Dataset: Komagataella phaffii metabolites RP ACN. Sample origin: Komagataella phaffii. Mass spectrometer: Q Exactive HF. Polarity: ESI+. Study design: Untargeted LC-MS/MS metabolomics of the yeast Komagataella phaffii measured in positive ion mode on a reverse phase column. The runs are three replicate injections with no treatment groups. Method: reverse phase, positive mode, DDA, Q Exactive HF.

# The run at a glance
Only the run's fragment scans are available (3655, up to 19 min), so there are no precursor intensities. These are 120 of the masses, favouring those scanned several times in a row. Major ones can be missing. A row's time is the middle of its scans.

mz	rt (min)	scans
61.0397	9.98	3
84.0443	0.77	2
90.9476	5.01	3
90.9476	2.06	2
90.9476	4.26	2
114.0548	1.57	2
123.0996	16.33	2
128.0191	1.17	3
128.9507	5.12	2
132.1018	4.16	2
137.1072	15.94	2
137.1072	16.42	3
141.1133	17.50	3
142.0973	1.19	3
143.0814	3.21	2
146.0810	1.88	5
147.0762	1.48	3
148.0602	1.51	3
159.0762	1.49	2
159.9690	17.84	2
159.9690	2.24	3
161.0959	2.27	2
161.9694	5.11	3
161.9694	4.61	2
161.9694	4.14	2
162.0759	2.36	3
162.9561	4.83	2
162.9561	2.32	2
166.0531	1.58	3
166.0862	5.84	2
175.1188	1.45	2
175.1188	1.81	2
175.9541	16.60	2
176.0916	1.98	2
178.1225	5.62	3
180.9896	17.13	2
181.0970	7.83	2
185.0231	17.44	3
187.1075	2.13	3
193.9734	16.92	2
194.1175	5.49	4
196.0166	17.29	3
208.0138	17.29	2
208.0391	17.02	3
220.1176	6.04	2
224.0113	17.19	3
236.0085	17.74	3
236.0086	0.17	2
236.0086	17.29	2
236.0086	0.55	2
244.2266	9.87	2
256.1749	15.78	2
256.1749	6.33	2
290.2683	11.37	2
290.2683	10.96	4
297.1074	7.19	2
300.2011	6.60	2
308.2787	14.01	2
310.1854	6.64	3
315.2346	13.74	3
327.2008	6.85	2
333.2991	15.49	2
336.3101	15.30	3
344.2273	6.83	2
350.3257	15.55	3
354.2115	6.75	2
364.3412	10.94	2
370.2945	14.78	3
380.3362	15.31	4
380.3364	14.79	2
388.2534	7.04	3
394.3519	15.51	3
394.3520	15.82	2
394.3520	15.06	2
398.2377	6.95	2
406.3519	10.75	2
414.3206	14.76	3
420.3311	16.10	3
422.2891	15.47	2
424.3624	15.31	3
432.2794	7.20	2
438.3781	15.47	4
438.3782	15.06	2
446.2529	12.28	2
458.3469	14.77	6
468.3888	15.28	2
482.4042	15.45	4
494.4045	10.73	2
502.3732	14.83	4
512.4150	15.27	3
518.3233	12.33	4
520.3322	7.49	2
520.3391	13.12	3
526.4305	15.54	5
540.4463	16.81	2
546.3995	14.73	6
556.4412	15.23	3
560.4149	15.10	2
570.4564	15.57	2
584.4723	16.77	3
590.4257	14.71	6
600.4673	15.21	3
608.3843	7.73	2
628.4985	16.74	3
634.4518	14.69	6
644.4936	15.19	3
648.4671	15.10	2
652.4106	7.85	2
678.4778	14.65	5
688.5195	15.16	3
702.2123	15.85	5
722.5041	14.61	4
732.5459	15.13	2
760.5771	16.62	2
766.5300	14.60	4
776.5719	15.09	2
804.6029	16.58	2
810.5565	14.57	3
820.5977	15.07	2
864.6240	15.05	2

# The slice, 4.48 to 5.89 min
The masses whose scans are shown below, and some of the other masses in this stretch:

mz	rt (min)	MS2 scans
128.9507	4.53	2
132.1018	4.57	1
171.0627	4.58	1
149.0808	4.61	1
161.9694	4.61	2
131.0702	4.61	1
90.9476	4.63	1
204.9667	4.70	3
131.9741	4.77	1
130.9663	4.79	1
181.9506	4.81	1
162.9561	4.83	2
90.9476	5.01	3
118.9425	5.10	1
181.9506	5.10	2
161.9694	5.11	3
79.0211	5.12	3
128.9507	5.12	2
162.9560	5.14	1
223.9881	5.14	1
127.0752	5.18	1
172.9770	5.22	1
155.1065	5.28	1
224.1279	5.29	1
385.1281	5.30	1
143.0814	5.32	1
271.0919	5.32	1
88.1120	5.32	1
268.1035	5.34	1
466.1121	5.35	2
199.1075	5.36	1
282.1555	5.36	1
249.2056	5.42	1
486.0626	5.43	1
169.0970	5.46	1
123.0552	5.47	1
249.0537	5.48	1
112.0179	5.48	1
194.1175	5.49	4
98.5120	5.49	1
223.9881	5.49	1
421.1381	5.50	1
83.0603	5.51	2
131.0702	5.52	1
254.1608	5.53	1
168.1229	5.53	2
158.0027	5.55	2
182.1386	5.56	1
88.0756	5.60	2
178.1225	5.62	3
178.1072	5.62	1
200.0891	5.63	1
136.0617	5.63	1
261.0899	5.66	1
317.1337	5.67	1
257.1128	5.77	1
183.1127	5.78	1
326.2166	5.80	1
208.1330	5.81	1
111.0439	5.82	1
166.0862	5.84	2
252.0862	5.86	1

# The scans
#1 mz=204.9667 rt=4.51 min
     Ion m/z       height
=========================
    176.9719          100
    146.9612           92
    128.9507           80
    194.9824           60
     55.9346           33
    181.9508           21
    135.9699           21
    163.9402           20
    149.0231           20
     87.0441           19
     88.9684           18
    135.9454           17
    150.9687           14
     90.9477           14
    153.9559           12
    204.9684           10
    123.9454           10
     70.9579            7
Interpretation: Likely inorganic or metal-containing ion. (p = 0.80)

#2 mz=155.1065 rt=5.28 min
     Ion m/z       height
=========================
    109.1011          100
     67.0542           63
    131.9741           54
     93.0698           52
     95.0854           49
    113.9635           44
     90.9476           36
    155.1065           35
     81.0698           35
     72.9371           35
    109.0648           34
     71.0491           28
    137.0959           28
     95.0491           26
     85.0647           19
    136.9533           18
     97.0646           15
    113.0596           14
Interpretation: The ion is C9H15O2+. (p = 1.00).
Peaks: 67.0542 C5H7+; 71.0491 C4H7O+; 81.0698 C6H9+; 85.0647 C5H9O+; 93.0698 C7H9+; 95.0491 C6H7O+; 95.0854 C7H11+; 97.0646 C6H9O+; 109.0648 C7H9O+; 109.1011 C8H13+; 113.0596 C6H9O2+; 137.0959 C9H13O+; 155.1065 C9H15O2+ (precursor)

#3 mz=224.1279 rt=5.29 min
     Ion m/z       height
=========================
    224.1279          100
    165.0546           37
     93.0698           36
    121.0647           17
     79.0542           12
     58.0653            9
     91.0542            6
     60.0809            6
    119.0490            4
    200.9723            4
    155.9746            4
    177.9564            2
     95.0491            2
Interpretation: The ion is C12H18NO3+. (p = 1.00).
Structure candidates for C12H18NO3 [M]+, most likely first: tyrosine betaine, C[N+](C)(C)C(Cc1ccc(O)cc1)C(=O)O (10%); C[N+](C)(C)CC(OC(=O)O)c1ccccc1 (in silico) (5%); other (85%)
Peaks: 58.0653 C3H8N+; 60.0809 C3H10N+; 79.0542 C6H7+; 91.0542 C7H7+; 93.0698 C7H9+; 95.0491 C6H7O+; 119.0490 C8H7O+; 121.0647 C8H9O+; 165.0546 C9H9O3+; 224.1279 C12H18NO3+ (precursor)

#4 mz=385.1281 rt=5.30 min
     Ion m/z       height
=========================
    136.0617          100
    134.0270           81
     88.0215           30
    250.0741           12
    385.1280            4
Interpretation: Putatively S-adenosylhomocysteine (C14H20N6O5S, [M+H]+): Nc1ncnc2c1ncn2C1OC(CSCCC(N)C(=O)O)C(O)C1O.
Peaks: 88.0215 C3H6NS+; 134.0270 C4H8NO2S+ (piece *SCCC(N)C(=O)O); 136.0617 C5H6N5+ protonated adenine; 250.0741 C9H16NO5S+ (piece *C1OC(CSCCC(N)C(=O)O)C(O)C1O); 385.1280 C14H21N6O5S+ (precursor)

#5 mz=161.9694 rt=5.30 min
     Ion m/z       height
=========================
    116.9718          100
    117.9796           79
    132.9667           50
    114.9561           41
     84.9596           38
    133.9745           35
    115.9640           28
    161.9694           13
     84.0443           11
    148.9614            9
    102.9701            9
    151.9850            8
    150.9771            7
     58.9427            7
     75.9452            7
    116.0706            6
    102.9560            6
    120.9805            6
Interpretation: Likely inorganic or metal-containing ion. (p = 0.80)

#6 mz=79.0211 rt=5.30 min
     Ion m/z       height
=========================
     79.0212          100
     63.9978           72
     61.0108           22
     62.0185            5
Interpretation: Likely Dimethyl sulfoxide, C[S+](C)[O-] (C2H6OS, [M+H]+). (p = 0.78).
Structure candidates for C2H6OS [M+H]+, most likely first: Dimethyl sulfoxide, C[S+](C)[O-] (78%); other (22%)
Peaks: 61.0108 C2H5S+; 79.0212 C2H7OS+ (precursor)

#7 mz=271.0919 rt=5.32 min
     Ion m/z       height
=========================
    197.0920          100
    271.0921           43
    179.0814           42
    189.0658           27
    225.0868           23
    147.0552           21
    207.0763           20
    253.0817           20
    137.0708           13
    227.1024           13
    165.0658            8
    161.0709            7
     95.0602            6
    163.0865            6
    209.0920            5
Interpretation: Ion C11H15N2O6+, likely [M+H]+ of C11H14N2O6; structure open. (p = 0.88).
Peaks: 95.0602 C5H7N2+; 137.0708 C7H9N2O+; 147.0552 C8H7N2O+; 161.0709 C9H9N2O+; 163.0865 C9H11N2O+; 165.0658 C8H9N2O2+; 179.0814 C9H11N2O2+; 189.0658 C10H9N2O2+; 197.0920 C9H13N2O3+; 207.0763 C10H11N2O3+; 209.0920 C10H13N2O3+; 225.0868 C10H13N2O4+; 227.1024 C10H15N2O4+; 253.0817 C11H13N2O5+; 271.0921 C11H15N2O6+ (precursor)

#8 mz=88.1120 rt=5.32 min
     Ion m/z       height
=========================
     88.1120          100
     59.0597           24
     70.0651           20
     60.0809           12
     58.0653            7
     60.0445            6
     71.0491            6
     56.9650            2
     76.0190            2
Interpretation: Ion C5H14N+, likely [M+H]+ of C5H13N; structure open.

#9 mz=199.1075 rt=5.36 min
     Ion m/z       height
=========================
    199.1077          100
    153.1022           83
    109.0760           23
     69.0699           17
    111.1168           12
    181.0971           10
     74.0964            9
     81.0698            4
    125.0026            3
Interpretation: Ion C9H15N2O3+, likely [M+H]+ of C9H14N2O3; structure open. (p = 0.93).
Peaks: 69.0699 C5H9+; 74.0964 C4H12N+; 81.0698 C6H9+; 109.0760 C6H9N2+; 111.1168 C8H15+; 153.1022 C8H13N2O+; 181.0971 C9H13N2O2+; 199.1077 C9H15N2O3+ (precursor)

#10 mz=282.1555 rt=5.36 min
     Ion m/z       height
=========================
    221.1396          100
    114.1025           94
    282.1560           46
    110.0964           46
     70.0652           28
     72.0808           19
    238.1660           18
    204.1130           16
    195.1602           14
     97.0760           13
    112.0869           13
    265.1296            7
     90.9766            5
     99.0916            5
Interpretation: The ion is C12H20N5O3+. (p = 0.99).
Structure candidates for C12H19N5O3 [M+H]+, most likely first: N=C(N)NCCCCNC(=O)C1=NC(C(=O)O)CC=C1 (in silico) (13%); other (87%)
Peaks: 70.0652 C4H8N+; 72.0808 C4H10N+; 97.0760 C5H9N2+; 99.0916 C5H11N2+; 110.0964 C7H12N+; 112.0869 C5H10N3+; 114.1025 C5H12N3+; 195.1602 C10H19N4+; 204.1130 C11H14N3O+; 238.1660 C11H20N5O+; 265.1296 C12H17N4O3+; 282.1560 C12H20N5O3+ (precursor)

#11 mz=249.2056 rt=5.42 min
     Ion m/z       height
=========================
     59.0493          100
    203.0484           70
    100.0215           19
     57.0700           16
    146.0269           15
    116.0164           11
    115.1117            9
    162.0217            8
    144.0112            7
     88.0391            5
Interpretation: Ion C13H29O4+, likely [M+H]+ of C13H28O4; structure open. (p = 0.99).
Structure candidates for C13H28O4 [M+H]+, most likely first: 3-[3-(3-butoxypropoxy)propoxy]propan-1-ol, CCCCOCCCOCCCOCCCO (5%); Tripropylene glycol butyl ether, CCCCOC(CC)OC(C)COC(O)CC (4%); Tri(propylene glycol) butyl ether, CCCCOCC(C)OCC(C)OCC(C)O (3%); other (88%)
Peaks: 57.0700 C4H9+; 59.0493 C3H7O+; 115.1117 C7H15O+

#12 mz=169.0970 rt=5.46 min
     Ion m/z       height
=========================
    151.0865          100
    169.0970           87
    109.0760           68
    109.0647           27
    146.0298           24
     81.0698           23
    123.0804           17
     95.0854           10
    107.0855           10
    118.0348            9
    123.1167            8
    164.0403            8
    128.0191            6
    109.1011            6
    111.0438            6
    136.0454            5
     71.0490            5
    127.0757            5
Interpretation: Ion C8H13N2O2+, likely [M+H]+ of C8H12N2O2; structure open. (p = 0.97).
Structure candidates for C8H12N2O2 [M+H]+, most likely first: 3-(4,5-dimethyl-1H-pyrazol-3-yl)propanoic acid, Cc1[nH]nc(CCC(=O)O)c1C (5%); 3-(2-ethyl-1H-imidazol-5-yl)propanoic acid, CCc1ncc(CCC(=O)O)[nH]1 (4%); 3-(4,5-dimethyl-1H-imidazol-2-yl)propanoic acid, Cc1nc(CCC(=O)O)[nH]c1C (4%); other (87%)
Peaks: 71.0490 C4H7O+; 81.0698 C6H9+; 95.0854 C7H11+; 109.0647 C7H9O+; 109.0760 C6H9N2+; 111.0438 C6H7O2+; 127.0757 C7H11O2+; 151.0865 C8H11N2O+; 169.0970 C8H13N2O2+ (precursor)

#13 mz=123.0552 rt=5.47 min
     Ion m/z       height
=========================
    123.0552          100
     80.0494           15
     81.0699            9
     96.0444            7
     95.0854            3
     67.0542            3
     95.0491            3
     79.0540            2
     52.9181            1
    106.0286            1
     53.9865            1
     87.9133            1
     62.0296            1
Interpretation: [M+H]+ of C6H6N2O; a weak lead is Nicotinamide, NC(=O)c1cccnc1 or something close to it. (p = 0.65).
Structure candidates for C6H6N2O [M+H]+, most likely first: Nicotinamide, NC(=O)c1cccnc1 (40%); other (60%)
Peaks: 67.0542 C5H7+; 80.0494 C5H6N+; 96.0444 C5H6NO+; 106.0286 C6H4NO+; 123.0552 C6H7N2O+ (precursor)

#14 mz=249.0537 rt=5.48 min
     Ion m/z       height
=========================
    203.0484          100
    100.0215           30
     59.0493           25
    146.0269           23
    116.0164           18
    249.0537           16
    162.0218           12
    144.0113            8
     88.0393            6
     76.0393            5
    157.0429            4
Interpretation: Ion C8H13N2O5S+, likely [M+H]+ of C8H12N2O5S; structure open. (p = 0.99).
Peaks: 59.0493 C3H7O+; 76.0393 C2H6NO2+; 88.0393 C3H6NO2+; 100.0215 C4H6NS+; 116.0164 C4H6NOS+; 144.0113 C5H6NO2S+; 146.0269 C5H8NO2S+; 157.0429 C6H9N2OS+; 162.0218 C5H8NO3S+; 203.0484 C7H11N2O3S+; 249.0537 C8H13N2O5S+ (precursor)

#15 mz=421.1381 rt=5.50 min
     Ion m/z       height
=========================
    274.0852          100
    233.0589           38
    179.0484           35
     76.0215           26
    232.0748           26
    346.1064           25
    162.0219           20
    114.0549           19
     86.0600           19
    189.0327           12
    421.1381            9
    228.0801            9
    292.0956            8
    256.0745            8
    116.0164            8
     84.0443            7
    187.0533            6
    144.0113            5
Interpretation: Ion C15H25N4O8S+, likely [M+H]+ of C15H24N4O8S; structure open. (p = 0.97).
Peaks: 76.0215 C2H6NS+; 84.0443 C4H6NO+; 86.0600 C4H8NO+; 114.0549 C5H8NO2+; 116.0164 C4H6NOS+; 144.0113 C5H6NO2S+; 162.0219 C5H8NO3S+; 228.0801 C9H14N3O2S+; 232.0748 C8H14N3O3S+; 233.0589 C8H13N2O4S+; 256.0745 C10H14N3O3S+; 274.0852 C10H16N3O4S+; 292.0956 C10H18N3O5S+; 346.1064 C13H20N3O6S+; 421.1381 C15H25N4O8S+ (precursor)

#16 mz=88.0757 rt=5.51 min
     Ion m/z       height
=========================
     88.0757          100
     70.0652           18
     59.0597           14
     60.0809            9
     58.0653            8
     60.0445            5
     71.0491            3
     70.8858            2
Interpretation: Ion C4H10NO+, likely [M+H]+ of C4H9NO; structure open. (p = 1.00).
Structure candidates for C4H9NO [M+H]+, most likely first: Butyramide, CCCC(N)=O (14%); Isobutyramide, CC(C)C(N)=O (6%); Morpholine, C1COCCN1 (5%); 3-ethylaziridin-2-ol, CCC1NC1O (4%); other (71%)
Peaks: 58.0653 C3H8N+; 60.0445 C2H6NO+; 60.0809 C3H10N+; 70.0652 C4H8N+; 71.0491 C4H7O+; 88.0757 C4H10NO+ (precursor)

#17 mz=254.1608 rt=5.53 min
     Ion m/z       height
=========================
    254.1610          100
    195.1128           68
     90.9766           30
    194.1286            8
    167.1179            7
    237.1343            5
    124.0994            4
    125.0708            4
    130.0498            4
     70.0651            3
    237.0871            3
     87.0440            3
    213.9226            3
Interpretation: [M+H]+ of C11H19N5O2; a weak lead is Verpacamide A, NC(N)=NCCCC1NC(=O)C2CCCN2C1=O or something close to it. (p = 0.56).
Peaks: 70.0651 C4H8N+; 87.0440 C4H7O2+; 125.0708 C6H9N2O+; 167.1179 C9H15N2O+; 194.1286 C10H16N3O+; 195.1128 C10H15N2O2+; 237.1343 C11H17N4O2+; 254.1610 C11H20N5O2+ (precursor)

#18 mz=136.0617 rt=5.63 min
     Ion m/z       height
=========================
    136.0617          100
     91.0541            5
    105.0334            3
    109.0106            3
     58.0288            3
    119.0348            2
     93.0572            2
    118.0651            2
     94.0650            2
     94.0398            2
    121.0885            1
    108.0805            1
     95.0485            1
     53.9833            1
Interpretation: The ion is C5H6N5+.

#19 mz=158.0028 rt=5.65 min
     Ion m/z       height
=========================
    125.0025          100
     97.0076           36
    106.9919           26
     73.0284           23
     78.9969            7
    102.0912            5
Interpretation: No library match. Formula: undetermined.

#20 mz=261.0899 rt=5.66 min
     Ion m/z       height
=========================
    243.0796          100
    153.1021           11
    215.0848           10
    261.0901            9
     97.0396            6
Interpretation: Ion C10H17N2O4S+, likely [M+H]+ of C10H16N2O4S; structure open. (p = 0.99).
Structure candidates for C10H16N2O4S [M+H]+, most likely first: Biotin sulfoxide, O=C(O)CCCCC1C2NC(=O)NC2C[S+]1[O-] (46%); other (54%)
Peaks: 97.0396 C4H5N2O+; 153.1021 C8H13N2O+; 215.0848 C9H15N2O2S+; 243.0796 C10H15N2O3S+; 261.0901 C10H17N2O4S+ (precursor)

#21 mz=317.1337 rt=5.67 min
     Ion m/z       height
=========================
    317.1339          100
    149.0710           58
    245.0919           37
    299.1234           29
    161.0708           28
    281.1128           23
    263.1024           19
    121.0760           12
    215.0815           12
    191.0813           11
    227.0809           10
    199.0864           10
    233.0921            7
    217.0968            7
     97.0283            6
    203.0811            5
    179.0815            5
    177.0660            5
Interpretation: Ion C13H21N2O7+, likely [M+H]+ of C13H20N2O7; structure open. (p = 0.99).
Peaks: 97.0283 C5H5O2+; 121.0760 C7H9N2+; 149.0710 C8H9N2O+; 161.0708 C9H9N2O+; 179.0815 C9H11N2O2+; 191.0813 C10H11N2O2+; 199.0864 C12H11N2O+; 203.0811 C11H11N2O2+; 215.0815 C12H11N2O2+; 217.0968 C12H13N2O2+; 227.0809 C13H11N2O2+; 233.0921 C12H13N2O3+; 245.0919 C13H13N2O3+; 263.1024 C13H15N2O4+; 281.1128 C13H17N2O5+; 299.1234 C13H19N2O6+; 317.1339 C13H21N2O7+ (precursor)

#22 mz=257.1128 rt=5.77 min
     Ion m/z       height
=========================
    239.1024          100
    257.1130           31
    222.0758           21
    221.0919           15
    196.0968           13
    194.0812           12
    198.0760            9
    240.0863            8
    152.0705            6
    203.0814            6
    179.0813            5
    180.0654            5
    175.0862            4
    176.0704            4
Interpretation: Ion C11H17N2O5+, likely [M+H]+ of C11H16N2O5; structure open. (p = 0.80).
Peaks: 152.0705 C8H10NO2+; 175.0862 C10H11N2O+; 176.0704 C10H10NO2+; 179.0813 C9H11N2O2+; 180.0654 C9H10NO3+; 194.0812 C10H12NO3+; 196.0968 C10H14NO3+; 198.0760 C9H12NO4+; 203.0814 C11H11N2O2+; 221.0919 C11H13N2O3+; 222.0758 C11H12NO4+; 239.1024 C11H15N2O4+; 240.0863 C11H14NO5+; 257.1130 C11H17N2O5+ (precursor)

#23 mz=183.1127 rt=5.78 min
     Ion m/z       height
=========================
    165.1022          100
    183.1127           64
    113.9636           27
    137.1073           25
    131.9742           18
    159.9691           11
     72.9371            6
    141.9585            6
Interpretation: The ion is C9H15N2O2+. This scan alone may not settle the call. (p = 0.96).
Peaks: 137.1073 C8H13N2+; 165.1022 C9H13N2O+; 183.1127 C9H15N2O2+ (precursor)

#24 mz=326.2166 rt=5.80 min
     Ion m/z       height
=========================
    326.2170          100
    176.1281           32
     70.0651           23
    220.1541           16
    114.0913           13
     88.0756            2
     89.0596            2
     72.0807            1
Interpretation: Ion C14H32NO7+, likely [M+H]+ of C14H31NO7; structure open. (p = 0.99).
Structure candidates for C14H31NO7 [M+H]+, most likely first: OCCOCCOCCNCCOCCOCCOCCO (39%); 2-[bis[2-[2-(2-hydroxyethoxy)ethoxy]ethyl]amino]ethanol, OCCOCCOCCN(CCO)CCOCCOCCO (11%); OCCOCCOCCN(CCOCCO)CCOCCO (5%); other (45%)
Peaks: 70.0651 C4H8N+; 72.0807 C4H10N+; 88.0756 C4H10NO+; 89.0596 C4H9O2+; 114.0913 C6H12NO+; 176.1281 C8H18NO3+; 220.1541 C10H22NO4+; 326.2170 C14H32NO7+ (precursor)

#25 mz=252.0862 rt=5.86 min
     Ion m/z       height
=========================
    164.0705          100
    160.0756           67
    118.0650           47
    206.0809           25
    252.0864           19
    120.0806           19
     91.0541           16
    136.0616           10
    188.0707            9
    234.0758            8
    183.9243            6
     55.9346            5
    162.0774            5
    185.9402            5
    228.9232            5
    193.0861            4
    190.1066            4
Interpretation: Ion C12H14NO5+, likely [M+H]+ of C12H13NO5; structure open. (p = 0.83).
Peaks: 91.0541 C7H7+; 118.0650 C8H8N+; 120.0806 C8H10N+; 160.0756 C10H10NO+; 164.0705 C9H10NO2+; 188.0707 C11H10NO2+; 193.0861 C11H13O3+; 206.0809 C11H12NO3+; 234.0758 C12H12NO4+; 252.0864 C12H14NO5+ (precursor)

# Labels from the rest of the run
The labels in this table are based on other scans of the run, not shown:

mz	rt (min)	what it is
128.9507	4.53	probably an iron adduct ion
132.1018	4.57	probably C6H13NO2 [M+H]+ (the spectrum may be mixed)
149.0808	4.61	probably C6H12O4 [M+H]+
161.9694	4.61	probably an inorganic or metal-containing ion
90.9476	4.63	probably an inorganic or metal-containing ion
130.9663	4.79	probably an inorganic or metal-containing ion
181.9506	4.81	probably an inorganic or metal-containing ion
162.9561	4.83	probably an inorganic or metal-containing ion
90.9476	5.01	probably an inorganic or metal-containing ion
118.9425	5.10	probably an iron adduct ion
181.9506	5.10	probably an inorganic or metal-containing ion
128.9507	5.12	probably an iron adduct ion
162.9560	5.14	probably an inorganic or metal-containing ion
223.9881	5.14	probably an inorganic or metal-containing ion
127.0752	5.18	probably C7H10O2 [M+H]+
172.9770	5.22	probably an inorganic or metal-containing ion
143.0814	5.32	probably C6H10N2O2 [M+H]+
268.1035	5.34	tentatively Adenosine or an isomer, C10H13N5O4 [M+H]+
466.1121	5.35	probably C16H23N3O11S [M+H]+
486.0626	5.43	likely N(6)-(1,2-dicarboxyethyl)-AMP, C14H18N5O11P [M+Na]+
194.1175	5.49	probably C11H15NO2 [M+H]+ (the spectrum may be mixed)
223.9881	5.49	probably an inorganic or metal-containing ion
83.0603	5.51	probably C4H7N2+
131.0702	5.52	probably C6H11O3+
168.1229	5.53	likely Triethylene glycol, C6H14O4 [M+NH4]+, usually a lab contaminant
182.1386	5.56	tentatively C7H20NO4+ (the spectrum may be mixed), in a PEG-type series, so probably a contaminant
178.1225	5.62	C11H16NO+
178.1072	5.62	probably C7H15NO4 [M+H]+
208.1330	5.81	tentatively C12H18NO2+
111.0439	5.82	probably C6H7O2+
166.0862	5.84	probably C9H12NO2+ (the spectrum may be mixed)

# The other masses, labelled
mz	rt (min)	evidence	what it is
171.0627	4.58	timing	probably [M+Na]+ of the molecule that gives 149.0808 (C6H12O4)
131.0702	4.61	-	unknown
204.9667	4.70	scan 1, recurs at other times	probably an inorganic or metal-containing ion (perhaps background, or a peak's tail)
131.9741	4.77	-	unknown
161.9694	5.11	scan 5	probably an inorganic or metal-containing ion
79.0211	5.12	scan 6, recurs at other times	likely Dimethyl sulfoxide, C2H6OS [M+H]+, usually a lab contaminant (perhaps background, or a peak's tail)
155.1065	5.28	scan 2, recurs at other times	C9H15O2+ (perhaps background, or a peak's tail)
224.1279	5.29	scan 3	C12H18NO3+
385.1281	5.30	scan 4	putatively S-adenosylhomocysteine, C14H20N6O5S [M+H]+
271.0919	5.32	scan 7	probably C11H14N2O6 [M+H]+
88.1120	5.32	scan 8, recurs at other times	probably C5H13N [M+H]+ (perhaps background, or a peak's tail)
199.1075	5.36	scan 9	probably C9H14N2O3 [M+H]+
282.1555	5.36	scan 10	C12H20N5O3+
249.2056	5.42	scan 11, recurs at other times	probably C13H28O4 [M+H]+ (perhaps background, or a peak's tail)
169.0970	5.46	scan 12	probably C8H12N2O2 [M+H]+
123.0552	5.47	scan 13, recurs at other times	tentatively Nicotinamide or an isomer, C6H6N2O [M+H]+ (perhaps background, or a peak's tail)
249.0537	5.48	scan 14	probably C8H12N2O5S [M+H]+
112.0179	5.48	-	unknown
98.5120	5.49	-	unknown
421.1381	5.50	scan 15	probably C15H24N4O8S [M+H]+
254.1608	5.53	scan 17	tentatively Verpacamide A or an isomer, C11H19N5O2 [M+H]+
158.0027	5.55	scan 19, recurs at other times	unknown (perhaps background, or a peak's tail)
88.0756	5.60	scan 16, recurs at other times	probably C4H9NO [M+H]+ (perhaps background, or a peak's tail)
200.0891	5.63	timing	probably [M+Na]+ of the molecule that gives 178.1072 (C7H15NO4)
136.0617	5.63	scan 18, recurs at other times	probably C5H6N5+ (perhaps background, or a peak's tail)
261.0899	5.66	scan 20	probably C10H16N2O4S [M+H]+
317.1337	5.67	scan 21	probably C13H20N2O7 [M+H]+
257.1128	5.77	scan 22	probably C11H16N2O5 [M+H]+
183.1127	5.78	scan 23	probably C9H15N2O2+
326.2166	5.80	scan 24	probably C14H31NO7 [M+H]+, in a PEG-type series, so probably a contaminant
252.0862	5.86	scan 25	probably C12H13NO5 [M+H]+

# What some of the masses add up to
- At 4.61 min, 2 masses probably come from one molecule, C6H12O4: 149.0808 [M+H]+ and 171.0627 [M+Na]+.
- At 5.62 min, 2 masses probably come from one molecule, C7H15NO4: 178.1072 [M+H]+ and 200.0891 [M+Na]+.